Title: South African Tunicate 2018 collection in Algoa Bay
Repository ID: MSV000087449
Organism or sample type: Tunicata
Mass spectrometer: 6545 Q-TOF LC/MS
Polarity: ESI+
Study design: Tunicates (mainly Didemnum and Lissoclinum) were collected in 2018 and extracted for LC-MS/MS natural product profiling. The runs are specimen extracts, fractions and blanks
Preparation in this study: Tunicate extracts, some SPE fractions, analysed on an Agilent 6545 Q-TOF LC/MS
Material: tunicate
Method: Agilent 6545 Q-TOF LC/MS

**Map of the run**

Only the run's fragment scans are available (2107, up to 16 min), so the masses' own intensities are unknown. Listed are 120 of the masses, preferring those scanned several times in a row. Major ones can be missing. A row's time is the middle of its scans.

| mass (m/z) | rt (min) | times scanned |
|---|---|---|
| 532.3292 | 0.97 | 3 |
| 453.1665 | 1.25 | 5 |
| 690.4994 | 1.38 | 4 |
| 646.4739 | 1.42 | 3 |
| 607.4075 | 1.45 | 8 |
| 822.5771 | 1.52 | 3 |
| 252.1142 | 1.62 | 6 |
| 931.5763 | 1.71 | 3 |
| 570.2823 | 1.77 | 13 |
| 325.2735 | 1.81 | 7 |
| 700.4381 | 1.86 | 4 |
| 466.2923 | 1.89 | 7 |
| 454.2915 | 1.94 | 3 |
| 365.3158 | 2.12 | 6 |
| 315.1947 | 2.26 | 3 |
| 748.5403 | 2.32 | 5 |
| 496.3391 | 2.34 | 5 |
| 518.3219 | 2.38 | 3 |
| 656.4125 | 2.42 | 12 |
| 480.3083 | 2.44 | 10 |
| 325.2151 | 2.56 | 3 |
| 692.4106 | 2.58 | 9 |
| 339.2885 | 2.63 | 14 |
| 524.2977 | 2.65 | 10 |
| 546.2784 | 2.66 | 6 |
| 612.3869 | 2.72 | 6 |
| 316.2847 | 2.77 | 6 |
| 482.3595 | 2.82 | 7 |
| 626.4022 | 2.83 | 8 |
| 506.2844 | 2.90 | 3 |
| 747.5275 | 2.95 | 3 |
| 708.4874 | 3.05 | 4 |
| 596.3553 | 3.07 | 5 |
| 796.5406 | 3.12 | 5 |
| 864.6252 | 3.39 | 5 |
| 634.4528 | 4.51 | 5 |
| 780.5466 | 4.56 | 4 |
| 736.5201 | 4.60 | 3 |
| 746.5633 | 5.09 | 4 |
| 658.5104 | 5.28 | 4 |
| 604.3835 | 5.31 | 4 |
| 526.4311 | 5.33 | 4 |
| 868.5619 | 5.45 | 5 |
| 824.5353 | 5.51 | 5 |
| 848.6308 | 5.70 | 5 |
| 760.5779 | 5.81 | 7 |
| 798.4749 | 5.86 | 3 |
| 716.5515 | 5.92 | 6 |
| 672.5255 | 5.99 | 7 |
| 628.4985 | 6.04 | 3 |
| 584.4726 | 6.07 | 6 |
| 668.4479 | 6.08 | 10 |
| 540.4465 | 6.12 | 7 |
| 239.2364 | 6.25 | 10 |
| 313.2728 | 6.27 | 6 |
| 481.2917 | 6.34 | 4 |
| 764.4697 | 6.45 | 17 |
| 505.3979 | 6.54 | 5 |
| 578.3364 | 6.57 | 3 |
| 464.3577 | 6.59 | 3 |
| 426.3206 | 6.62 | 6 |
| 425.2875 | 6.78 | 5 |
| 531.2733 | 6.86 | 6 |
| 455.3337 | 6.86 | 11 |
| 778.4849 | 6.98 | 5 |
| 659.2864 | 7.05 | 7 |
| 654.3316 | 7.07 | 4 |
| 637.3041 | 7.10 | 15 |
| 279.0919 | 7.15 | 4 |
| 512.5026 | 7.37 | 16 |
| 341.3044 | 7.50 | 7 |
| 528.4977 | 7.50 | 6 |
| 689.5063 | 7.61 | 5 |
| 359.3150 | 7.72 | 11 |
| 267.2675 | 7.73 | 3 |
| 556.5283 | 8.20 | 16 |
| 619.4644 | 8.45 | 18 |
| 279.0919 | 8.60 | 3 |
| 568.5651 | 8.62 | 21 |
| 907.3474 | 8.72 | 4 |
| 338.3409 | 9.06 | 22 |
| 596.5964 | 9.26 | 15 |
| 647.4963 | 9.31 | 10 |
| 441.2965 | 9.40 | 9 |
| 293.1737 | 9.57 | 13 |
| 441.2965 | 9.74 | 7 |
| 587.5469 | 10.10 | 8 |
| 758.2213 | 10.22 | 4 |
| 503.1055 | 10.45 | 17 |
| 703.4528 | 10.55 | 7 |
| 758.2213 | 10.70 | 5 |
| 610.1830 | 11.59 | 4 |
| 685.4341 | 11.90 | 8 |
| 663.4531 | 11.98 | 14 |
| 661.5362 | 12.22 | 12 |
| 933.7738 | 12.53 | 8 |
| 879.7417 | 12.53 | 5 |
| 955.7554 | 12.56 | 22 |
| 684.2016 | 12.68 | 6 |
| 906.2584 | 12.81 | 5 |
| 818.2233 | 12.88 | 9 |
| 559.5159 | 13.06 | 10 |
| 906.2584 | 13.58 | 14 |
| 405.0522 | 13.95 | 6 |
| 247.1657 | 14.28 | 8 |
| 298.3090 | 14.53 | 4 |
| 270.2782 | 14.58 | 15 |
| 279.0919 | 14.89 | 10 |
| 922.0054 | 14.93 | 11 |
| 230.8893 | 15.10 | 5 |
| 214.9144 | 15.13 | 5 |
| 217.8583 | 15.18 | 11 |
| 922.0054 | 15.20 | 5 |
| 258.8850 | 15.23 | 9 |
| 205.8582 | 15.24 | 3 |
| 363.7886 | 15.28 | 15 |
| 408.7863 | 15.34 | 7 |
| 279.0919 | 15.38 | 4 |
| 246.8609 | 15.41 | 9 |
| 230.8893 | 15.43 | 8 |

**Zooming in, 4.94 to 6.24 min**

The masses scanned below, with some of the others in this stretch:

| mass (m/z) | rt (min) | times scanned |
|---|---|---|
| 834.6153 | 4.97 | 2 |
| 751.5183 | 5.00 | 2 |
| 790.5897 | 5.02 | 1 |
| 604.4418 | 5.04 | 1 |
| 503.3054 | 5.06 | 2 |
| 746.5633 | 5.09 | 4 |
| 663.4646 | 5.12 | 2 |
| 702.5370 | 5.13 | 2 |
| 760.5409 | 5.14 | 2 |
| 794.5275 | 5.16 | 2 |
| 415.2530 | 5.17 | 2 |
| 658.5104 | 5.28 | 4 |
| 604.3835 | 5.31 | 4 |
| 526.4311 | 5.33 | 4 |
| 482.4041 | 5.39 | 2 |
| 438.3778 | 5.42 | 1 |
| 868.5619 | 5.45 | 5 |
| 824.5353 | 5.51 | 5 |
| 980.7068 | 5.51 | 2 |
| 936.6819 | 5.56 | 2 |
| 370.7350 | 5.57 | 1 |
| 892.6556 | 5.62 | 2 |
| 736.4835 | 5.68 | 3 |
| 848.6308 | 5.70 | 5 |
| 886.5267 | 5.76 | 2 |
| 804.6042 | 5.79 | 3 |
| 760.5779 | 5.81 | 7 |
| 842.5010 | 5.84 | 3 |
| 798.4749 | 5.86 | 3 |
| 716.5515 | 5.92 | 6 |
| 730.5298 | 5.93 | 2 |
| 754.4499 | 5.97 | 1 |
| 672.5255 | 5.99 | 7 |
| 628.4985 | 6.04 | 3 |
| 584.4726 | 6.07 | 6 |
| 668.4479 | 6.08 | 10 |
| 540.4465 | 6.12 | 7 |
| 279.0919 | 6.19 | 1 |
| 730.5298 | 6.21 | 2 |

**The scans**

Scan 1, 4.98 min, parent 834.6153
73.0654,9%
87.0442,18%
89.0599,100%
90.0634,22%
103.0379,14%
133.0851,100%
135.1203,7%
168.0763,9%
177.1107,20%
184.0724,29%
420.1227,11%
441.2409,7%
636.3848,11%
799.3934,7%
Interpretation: Ion C41H88NO15+, likely [M+NH4]+ of C41H84O15; structure open. Confidence 0.73. Likely class: Organooxygen compounds. A better scan would help confirm this.
Possible structures for C41H84O15 [M+NH4]+ (probability): 20% CCCCCCCCCCCCCOCCOCCOCCOCCOCCOCCOCCOCCOCCOCCOCCOCCOCCOCCO | 5% CC(C)CCCCCCCCCCOCCOCCOCCOCCOCCOCCOCCOCCOCCOCCOCCOCCOCCOCCO | 75% none of these
Annotated peaks: 73.0654: C4H9O+ | 87.0442: C4H7O2+ | 89.0599: C4H9O2+ | 133.0851: C6H13O3+

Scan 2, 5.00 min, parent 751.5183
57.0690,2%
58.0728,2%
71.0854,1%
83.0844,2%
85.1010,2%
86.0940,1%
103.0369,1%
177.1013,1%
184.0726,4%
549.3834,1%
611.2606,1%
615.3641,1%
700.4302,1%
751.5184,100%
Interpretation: Small ions: 85.1010 C6H13+, 71.0854 C5H11+, 57.0690 C4H9+.

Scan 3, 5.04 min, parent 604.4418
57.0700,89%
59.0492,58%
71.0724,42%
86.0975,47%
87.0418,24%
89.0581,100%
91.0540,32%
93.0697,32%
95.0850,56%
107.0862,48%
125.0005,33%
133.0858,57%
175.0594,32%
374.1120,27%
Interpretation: The ion is C32H62NO9+. A better scan would help confirm this. Confidence 0.97.
Annotated peaks: 57.0700: C4H9+ | 59.0492: C3H7O+ | 91.0540: C7H7+ | 93.0697: C7H9+ | 95.0850: C7H11+ | 107.0862: C8H11+ | 175.0594: C7H11O5+

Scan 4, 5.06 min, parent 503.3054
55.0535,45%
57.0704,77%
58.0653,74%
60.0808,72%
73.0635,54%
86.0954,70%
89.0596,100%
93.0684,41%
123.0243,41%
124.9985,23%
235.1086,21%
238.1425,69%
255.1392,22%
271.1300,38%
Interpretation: Small ions: 89.0596 C4H9O2+, 60.0808 C3H10N+, 58.0653 C3H8N+, 57.0704 C4H9+, 55.0535 C4H7+. Possible markers: 89.0596 (polyethylene glycol unit).

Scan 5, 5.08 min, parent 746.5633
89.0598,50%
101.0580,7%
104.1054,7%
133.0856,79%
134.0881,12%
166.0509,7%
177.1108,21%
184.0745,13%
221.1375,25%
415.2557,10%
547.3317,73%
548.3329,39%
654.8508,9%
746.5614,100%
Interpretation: Tentatively CCCCCCCCCCCCCOCCOCCOCCOCCOCCOCCOCCOCCOCCOCCOCCOCCO or a related isomer (C37H76O13, [M+NH4]+). A better scan would help confirm this. Confidence 0.51.
Possible structures for C37H76O13 [M+NH4]+ (probability): 19% CCCCCCCCCCCCCOCCOCCOCCOCCOCCOCCOCCOCCOCCOCCOCCOCCO | 3% CC(C)CCCCCCCCCCOCCOCCOCCOCCOCCOCCOCCOCCOCCOCCOCCOCCO | 78% none of these
Annotated peaks: 89.0598: C4H9O2+ | 133.0856: C6H13O3+ | 221.1375: C10H21O5+ | 415.2557: C18H39O10+ | 547.3317: C24H51O13+ | 746.5614: precursor

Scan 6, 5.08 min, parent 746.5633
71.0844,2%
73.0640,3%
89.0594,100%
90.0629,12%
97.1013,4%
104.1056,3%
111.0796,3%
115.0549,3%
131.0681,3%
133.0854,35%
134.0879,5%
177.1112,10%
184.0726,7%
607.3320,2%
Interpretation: Ion C37H80NO13+, likely [M+NH4]+ of C37H76O13; structure open. Confidence 0.85. Likely class: Organooxygen compounds.
Possible structures for C37H76O13 [M+NH4]+ (probability): 46% CCCCCCCCCCCCCOCCOCCOCCOCCOCCOCCOCCOCCOCCOCCOCCOCCO | 4% CC(C)CCCCCCCCCCOCCOCCOCCOCCOCCOCCOCCOCCOCCOCCOCCOCCO | 50% none of these
Annotated peaks: 89.0594: C4H9O2+ | 133.0854: C6H13O3+ | 177.1112: C8H17O4+

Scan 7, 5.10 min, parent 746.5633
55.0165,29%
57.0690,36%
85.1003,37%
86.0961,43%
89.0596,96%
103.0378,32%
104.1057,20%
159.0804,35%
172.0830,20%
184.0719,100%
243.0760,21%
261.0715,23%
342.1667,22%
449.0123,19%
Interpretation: Small ions: 89.0596 C4H9O2+, 86.0961 C5H12N+, 85.1003 C6H13+, 57.0690 C4H9+. Possible markers: 89.0596 (polyethylene glycol unit).

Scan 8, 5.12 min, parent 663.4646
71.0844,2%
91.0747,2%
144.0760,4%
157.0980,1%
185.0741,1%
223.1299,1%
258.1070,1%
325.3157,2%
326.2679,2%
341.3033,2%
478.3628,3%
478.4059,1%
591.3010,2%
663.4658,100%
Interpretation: Tentative composition C33H68NaO11+. This ion alone may not settle the call.

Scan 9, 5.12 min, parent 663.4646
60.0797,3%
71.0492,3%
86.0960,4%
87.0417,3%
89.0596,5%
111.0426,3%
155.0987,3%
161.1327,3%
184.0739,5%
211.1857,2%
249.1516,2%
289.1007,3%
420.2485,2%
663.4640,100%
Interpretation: Small ions: 161.1327 C12H17+, 89.0596 C4H9O2+, 86.0960 C5H12N+, 71.0492 C4H7O+. Possible markers: 89.0596 (polyethylene glycol unit).

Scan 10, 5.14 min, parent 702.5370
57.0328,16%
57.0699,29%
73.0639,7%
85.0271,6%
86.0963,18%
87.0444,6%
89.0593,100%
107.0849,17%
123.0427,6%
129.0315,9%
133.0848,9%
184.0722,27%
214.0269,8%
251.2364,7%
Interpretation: Tentative composition C35H76NO12+. Confidence 0.58.
Annotated peaks: 57.0328: C3H5O+ | 57.0699: C4H9+ | 73.0639: C4H9O+ | 87.0444: C4H7O2+ | 89.0593: C4H9O2+ | 107.0849: C8H11+ | 251.2364: C17H31O+

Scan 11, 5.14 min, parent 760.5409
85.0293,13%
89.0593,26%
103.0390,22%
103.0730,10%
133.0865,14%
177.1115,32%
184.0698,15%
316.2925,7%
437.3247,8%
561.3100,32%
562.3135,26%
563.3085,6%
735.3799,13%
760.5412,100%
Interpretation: Small ions: 133.0865 C6H13O3+, 103.0390 C4H7O3+, 89.0593 C4H9O2+. Possible markers: 133.0865 (polyethylene glycol unit), 89.0593 (polyethylene glycol unit).

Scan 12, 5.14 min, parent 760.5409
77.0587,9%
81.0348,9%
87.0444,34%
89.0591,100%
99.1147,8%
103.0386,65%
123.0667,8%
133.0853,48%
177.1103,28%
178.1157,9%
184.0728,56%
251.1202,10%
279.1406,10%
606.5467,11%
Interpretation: Small ions: 103.0386 C4H7O3+, 89.0591 C4H9O2+, 87.0444 C4H7O2+. Possible markers: 89.0591 (polyethylene glycol unit).

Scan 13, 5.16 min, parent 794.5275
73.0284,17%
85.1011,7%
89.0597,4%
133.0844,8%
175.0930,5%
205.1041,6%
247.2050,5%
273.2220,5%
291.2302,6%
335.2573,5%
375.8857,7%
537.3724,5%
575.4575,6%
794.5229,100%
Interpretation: Small ions: 89.0597 C4H9O2+, 85.1011 C6H13+, 73.0284 C3H5O2+. Possible markers: 89.0597 (polyethylene glycol unit).

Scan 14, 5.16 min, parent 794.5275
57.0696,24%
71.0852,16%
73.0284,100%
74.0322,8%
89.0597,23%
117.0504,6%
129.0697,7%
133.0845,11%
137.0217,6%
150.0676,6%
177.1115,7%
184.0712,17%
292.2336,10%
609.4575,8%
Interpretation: Small ions: 129.0697 C10H9+, 89.0597 C4H9O2+, 73.0284 C3H5O2+, 71.0852 C5H11+, 57.0696 C4H9+. Possible markers: 89.0597 (polyethylene glycol unit).

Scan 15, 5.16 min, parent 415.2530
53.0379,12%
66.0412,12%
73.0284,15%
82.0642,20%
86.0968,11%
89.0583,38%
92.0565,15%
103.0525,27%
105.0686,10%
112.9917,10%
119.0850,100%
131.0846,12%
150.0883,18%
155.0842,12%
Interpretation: Small ions: 131.0846 C10H11+, 119.0850 C9H11+, 86.0968 C5H12N+, 82.0642 C5H8N+, 73.0284 C3H5O2+, 53.0379 C4H5+.

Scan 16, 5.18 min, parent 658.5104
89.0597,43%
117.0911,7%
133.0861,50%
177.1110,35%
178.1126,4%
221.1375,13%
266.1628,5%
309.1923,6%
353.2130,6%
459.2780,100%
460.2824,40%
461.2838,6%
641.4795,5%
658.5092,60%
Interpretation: Ion C33H72NO11+, likely [M+NH4]+ of C33H68O11; structure open. Confidence 0.88.
Possible structures for C33H68O11 [M+NH4]+ (probability): 13% CCCCCCCCCCCC(C)OCCOCCOCCOCCOCCOCCOCCOCCOCCOCCO | 11% C13-Alcohol-10-ethoxylate, CCCCCCCCCCCCCOCCOCCOCCOCCOCCOCCOCCOCCOCCOCCO | 76% none of these
Annotated peaks: 89.0597: C4H9O2+ | 117.0911: C6H13O2+ | 133.0861: C6H13O3+ | 221.1375: C10H21O5+ | 309.1923: C14H29O7+ | 459.2780: C20H43O11+ | 641.4795: C33H69O11+ loss of NH3 | 658.5092: precursor

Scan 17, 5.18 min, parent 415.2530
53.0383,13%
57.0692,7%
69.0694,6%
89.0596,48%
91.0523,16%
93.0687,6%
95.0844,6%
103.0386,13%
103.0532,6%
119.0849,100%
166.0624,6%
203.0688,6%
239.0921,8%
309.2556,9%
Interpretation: [M+H]+ of C18H38O10, probably Nonaethylene glycol, OCCOCCOCCOCCOCCOCCOCCOCCOCCO. Confidence 0.81. Likely class: Organooxygen compounds. A better scan would help confirm this.
Possible structures for C18H38O10 [M+H]+ (probability): 81% Nonaethylene glycol, OCCOCCOCCOCCOCCOCCOCCOCCOCCO | 19% none of these
Annotated peaks: 53.0383: C4H5+ | 57.0692: C4H9+ | 69.0694: C5H9+ | 89.0596: C4H9O2+ from *CCOCCO | 103.0386: C4H7O3+ | 103.0532: C8H7+ | 119.0849: C9H11+

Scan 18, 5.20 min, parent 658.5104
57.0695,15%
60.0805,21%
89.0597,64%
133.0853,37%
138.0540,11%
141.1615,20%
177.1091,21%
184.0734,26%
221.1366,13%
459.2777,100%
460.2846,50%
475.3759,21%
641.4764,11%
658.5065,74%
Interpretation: Tentative composition C33H72NO11+. Confidence 0.60.
Annotated peaks: 57.0695: C4H9+ | 89.0597: C4H9O2+ | 133.0853: C6H13O3+ | 459.2777: C20H43O11+ | 658.5065: precursor

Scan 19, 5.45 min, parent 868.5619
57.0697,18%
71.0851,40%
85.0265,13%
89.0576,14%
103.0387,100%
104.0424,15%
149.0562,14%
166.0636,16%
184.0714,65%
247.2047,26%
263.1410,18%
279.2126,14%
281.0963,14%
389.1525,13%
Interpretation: Small ions: 103.0387 C4H7O3+, 71.0851 C5H11+, 57.0697 C4H9+.

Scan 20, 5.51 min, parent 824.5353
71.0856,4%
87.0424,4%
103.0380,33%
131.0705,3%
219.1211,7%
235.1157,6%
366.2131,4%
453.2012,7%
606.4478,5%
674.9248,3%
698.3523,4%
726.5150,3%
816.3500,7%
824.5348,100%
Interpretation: The ion is C41H78NO15+. A better scan would help confirm this. Confidence 0.95.
Annotated peaks: 71.0856: C5H11+ | 103.0380: C4H7O3+ | 131.0705: C6H11O3+ | 366.2131: C16H32NO8+ | 453.2012: C22H31NO9+• | 726.5150: C40H72NO10+ | 824.5348: precursor

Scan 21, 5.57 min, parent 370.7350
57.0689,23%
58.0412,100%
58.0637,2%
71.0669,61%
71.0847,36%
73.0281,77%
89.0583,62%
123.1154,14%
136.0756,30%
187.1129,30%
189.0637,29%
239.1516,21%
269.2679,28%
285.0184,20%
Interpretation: Small ions: 73.0281 C3H5O2+, 71.0847 C5H11+, 57.0689 C4H9+.

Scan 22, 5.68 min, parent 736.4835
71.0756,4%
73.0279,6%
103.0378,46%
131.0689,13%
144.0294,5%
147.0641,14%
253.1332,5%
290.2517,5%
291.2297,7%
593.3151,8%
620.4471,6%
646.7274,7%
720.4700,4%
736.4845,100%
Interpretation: Tentative composition C37H70NO13+. A better scan would help confirm this.

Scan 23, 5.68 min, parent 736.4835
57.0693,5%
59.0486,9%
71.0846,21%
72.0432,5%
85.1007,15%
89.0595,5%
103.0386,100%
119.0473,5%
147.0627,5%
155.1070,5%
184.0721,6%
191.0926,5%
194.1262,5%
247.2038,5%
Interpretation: The ion is C37H70NO13+. Confidence 0.95.
Possible structures for C37H66O13 [M+NH4]+ (probability): 15% CCCCCCCCCc1ccc(OCCOCCOCCOCCOCCOCCOCCOCCOCCOCCOCC(=O)O)cc1 | 4% CCC(C)CCC(CC)c1ccc(OCCOCCOCCOCCOCCOCCOCCOCCOCCOCCOCC(=O)O)cc1 | 81% none of these
Annotated peaks: 57.0693: C4H9+ | 59.0486: C3H7O+ | 71.0846: C5H11+ | 85.1007: C6H13+ | 89.0595: C4H9O2+ | 103.0386: C4H7O3+ | 155.1070: C9H15O2+

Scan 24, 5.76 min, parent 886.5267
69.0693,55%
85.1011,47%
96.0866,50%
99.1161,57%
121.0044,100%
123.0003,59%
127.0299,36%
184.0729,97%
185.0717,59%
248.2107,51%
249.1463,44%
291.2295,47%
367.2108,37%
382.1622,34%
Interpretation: Small ions: 99.1161 C7H15+, 85.1011 C6H13+, 69.0693 C5H9+.

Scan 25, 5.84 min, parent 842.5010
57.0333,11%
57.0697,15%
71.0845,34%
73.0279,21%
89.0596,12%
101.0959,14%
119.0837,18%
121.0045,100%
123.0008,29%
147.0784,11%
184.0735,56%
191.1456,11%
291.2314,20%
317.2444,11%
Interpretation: Small ions: 89.0596 C4H9O2+, 73.0279 C3H5O2+, 57.0697 C4H9+, 57.0333 C3H5O+.

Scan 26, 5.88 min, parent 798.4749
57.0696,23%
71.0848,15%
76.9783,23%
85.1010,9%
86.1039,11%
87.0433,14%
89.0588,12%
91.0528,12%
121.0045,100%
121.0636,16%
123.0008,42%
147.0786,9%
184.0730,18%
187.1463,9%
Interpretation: Small ions: 89.0588 C4H9O2+, 87.0433 C4H7O2+, 85.1010 C6H13+, 71.0848 C5H11+, 57.0696 C4H9+.

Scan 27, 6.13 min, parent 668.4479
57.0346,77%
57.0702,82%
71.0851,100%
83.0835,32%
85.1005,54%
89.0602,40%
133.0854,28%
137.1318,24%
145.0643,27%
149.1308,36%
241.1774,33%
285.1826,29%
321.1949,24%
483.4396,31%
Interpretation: Tentative composition C33H67NO10P+. A better scan would help confirm this. Confidence 0.79.
Annotated peaks: 57.0702: C4H9+ | 71.0851: C5H11+ | 85.1005: C6H13+ | 89.0602: C4H9O2+ | 133.0854: C6H13O3+ | 137.1318: C10H17+ | 145.0643: C10H9O+ | 285.1826: C12H30O5P+ | 321.1949: C18H27NO4+• | 483.4396: C30H59O4+

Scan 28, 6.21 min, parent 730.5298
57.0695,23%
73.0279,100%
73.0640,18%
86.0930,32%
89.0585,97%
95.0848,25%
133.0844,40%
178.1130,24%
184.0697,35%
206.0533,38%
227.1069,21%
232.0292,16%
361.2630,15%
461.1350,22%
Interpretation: Small ions: 95.0848 C7H11+, 73.0279 C3H5O2+, 57.0695 C4H9+.

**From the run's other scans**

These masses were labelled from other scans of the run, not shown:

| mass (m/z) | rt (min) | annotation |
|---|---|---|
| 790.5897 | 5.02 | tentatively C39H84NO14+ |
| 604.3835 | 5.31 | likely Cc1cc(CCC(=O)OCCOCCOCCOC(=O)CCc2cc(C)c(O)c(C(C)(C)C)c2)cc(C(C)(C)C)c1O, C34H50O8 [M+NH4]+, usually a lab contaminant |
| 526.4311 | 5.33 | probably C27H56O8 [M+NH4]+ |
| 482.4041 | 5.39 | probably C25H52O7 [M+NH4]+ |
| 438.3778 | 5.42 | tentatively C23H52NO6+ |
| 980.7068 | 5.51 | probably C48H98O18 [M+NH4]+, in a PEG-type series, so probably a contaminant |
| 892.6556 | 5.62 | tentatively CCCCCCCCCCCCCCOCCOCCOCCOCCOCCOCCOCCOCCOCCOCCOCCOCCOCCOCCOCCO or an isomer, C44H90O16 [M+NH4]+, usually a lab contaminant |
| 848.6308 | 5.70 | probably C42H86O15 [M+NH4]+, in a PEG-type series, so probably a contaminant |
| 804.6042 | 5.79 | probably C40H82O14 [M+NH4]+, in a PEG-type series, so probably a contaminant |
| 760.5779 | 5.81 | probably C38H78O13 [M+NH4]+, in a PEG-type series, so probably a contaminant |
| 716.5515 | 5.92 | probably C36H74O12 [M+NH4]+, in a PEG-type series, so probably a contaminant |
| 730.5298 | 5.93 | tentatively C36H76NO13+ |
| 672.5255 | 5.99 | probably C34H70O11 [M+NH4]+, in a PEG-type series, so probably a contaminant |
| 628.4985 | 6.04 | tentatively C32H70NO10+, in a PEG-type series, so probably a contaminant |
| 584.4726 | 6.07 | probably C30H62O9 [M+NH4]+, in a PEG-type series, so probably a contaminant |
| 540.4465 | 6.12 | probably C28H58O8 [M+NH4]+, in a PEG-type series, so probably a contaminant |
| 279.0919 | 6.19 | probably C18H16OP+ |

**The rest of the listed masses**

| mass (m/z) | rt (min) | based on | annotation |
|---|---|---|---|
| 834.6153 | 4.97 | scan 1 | probably C41H84O15 [M+NH4]+ |
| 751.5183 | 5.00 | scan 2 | unknown |
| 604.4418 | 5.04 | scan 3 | probably C32H62NO9+ |
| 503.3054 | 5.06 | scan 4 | unknown |
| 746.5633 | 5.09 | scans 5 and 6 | tentatively CCCCCCCCCCCCCOCCOCCOCCOCCOCCOCCOCCOCCOCCOCCOCCOCCO or an isomer, C37H76O13 [M+NH4]+, usually a lab contaminant |
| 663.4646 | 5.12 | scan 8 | tentatively C33H68NaO11+ |
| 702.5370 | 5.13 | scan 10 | tentatively C35H76NO12+ |
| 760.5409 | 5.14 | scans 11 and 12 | unknown |
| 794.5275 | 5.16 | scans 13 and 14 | unknown |
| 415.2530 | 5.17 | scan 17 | likely Nonaethylene glycol, C18H38O10 [M+H]+, usually a lab contaminant |
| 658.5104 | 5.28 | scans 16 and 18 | probably C33H68O11 [M+NH4]+ |
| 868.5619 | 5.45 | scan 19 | unknown |
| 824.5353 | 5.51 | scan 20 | probably C41H78NO15+ |
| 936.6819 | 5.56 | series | likely an ethoxylated polymer, one of a series with steps of C2H4O |
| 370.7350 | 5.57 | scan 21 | unknown |
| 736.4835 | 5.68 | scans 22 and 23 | tentatively C37H70NO13+ |
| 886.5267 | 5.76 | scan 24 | unknown |
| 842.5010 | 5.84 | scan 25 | unknown |
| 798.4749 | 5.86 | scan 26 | unknown |
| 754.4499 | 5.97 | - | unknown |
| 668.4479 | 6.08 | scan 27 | tentatively C33H67NO10P+ |
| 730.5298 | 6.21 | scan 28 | unknown |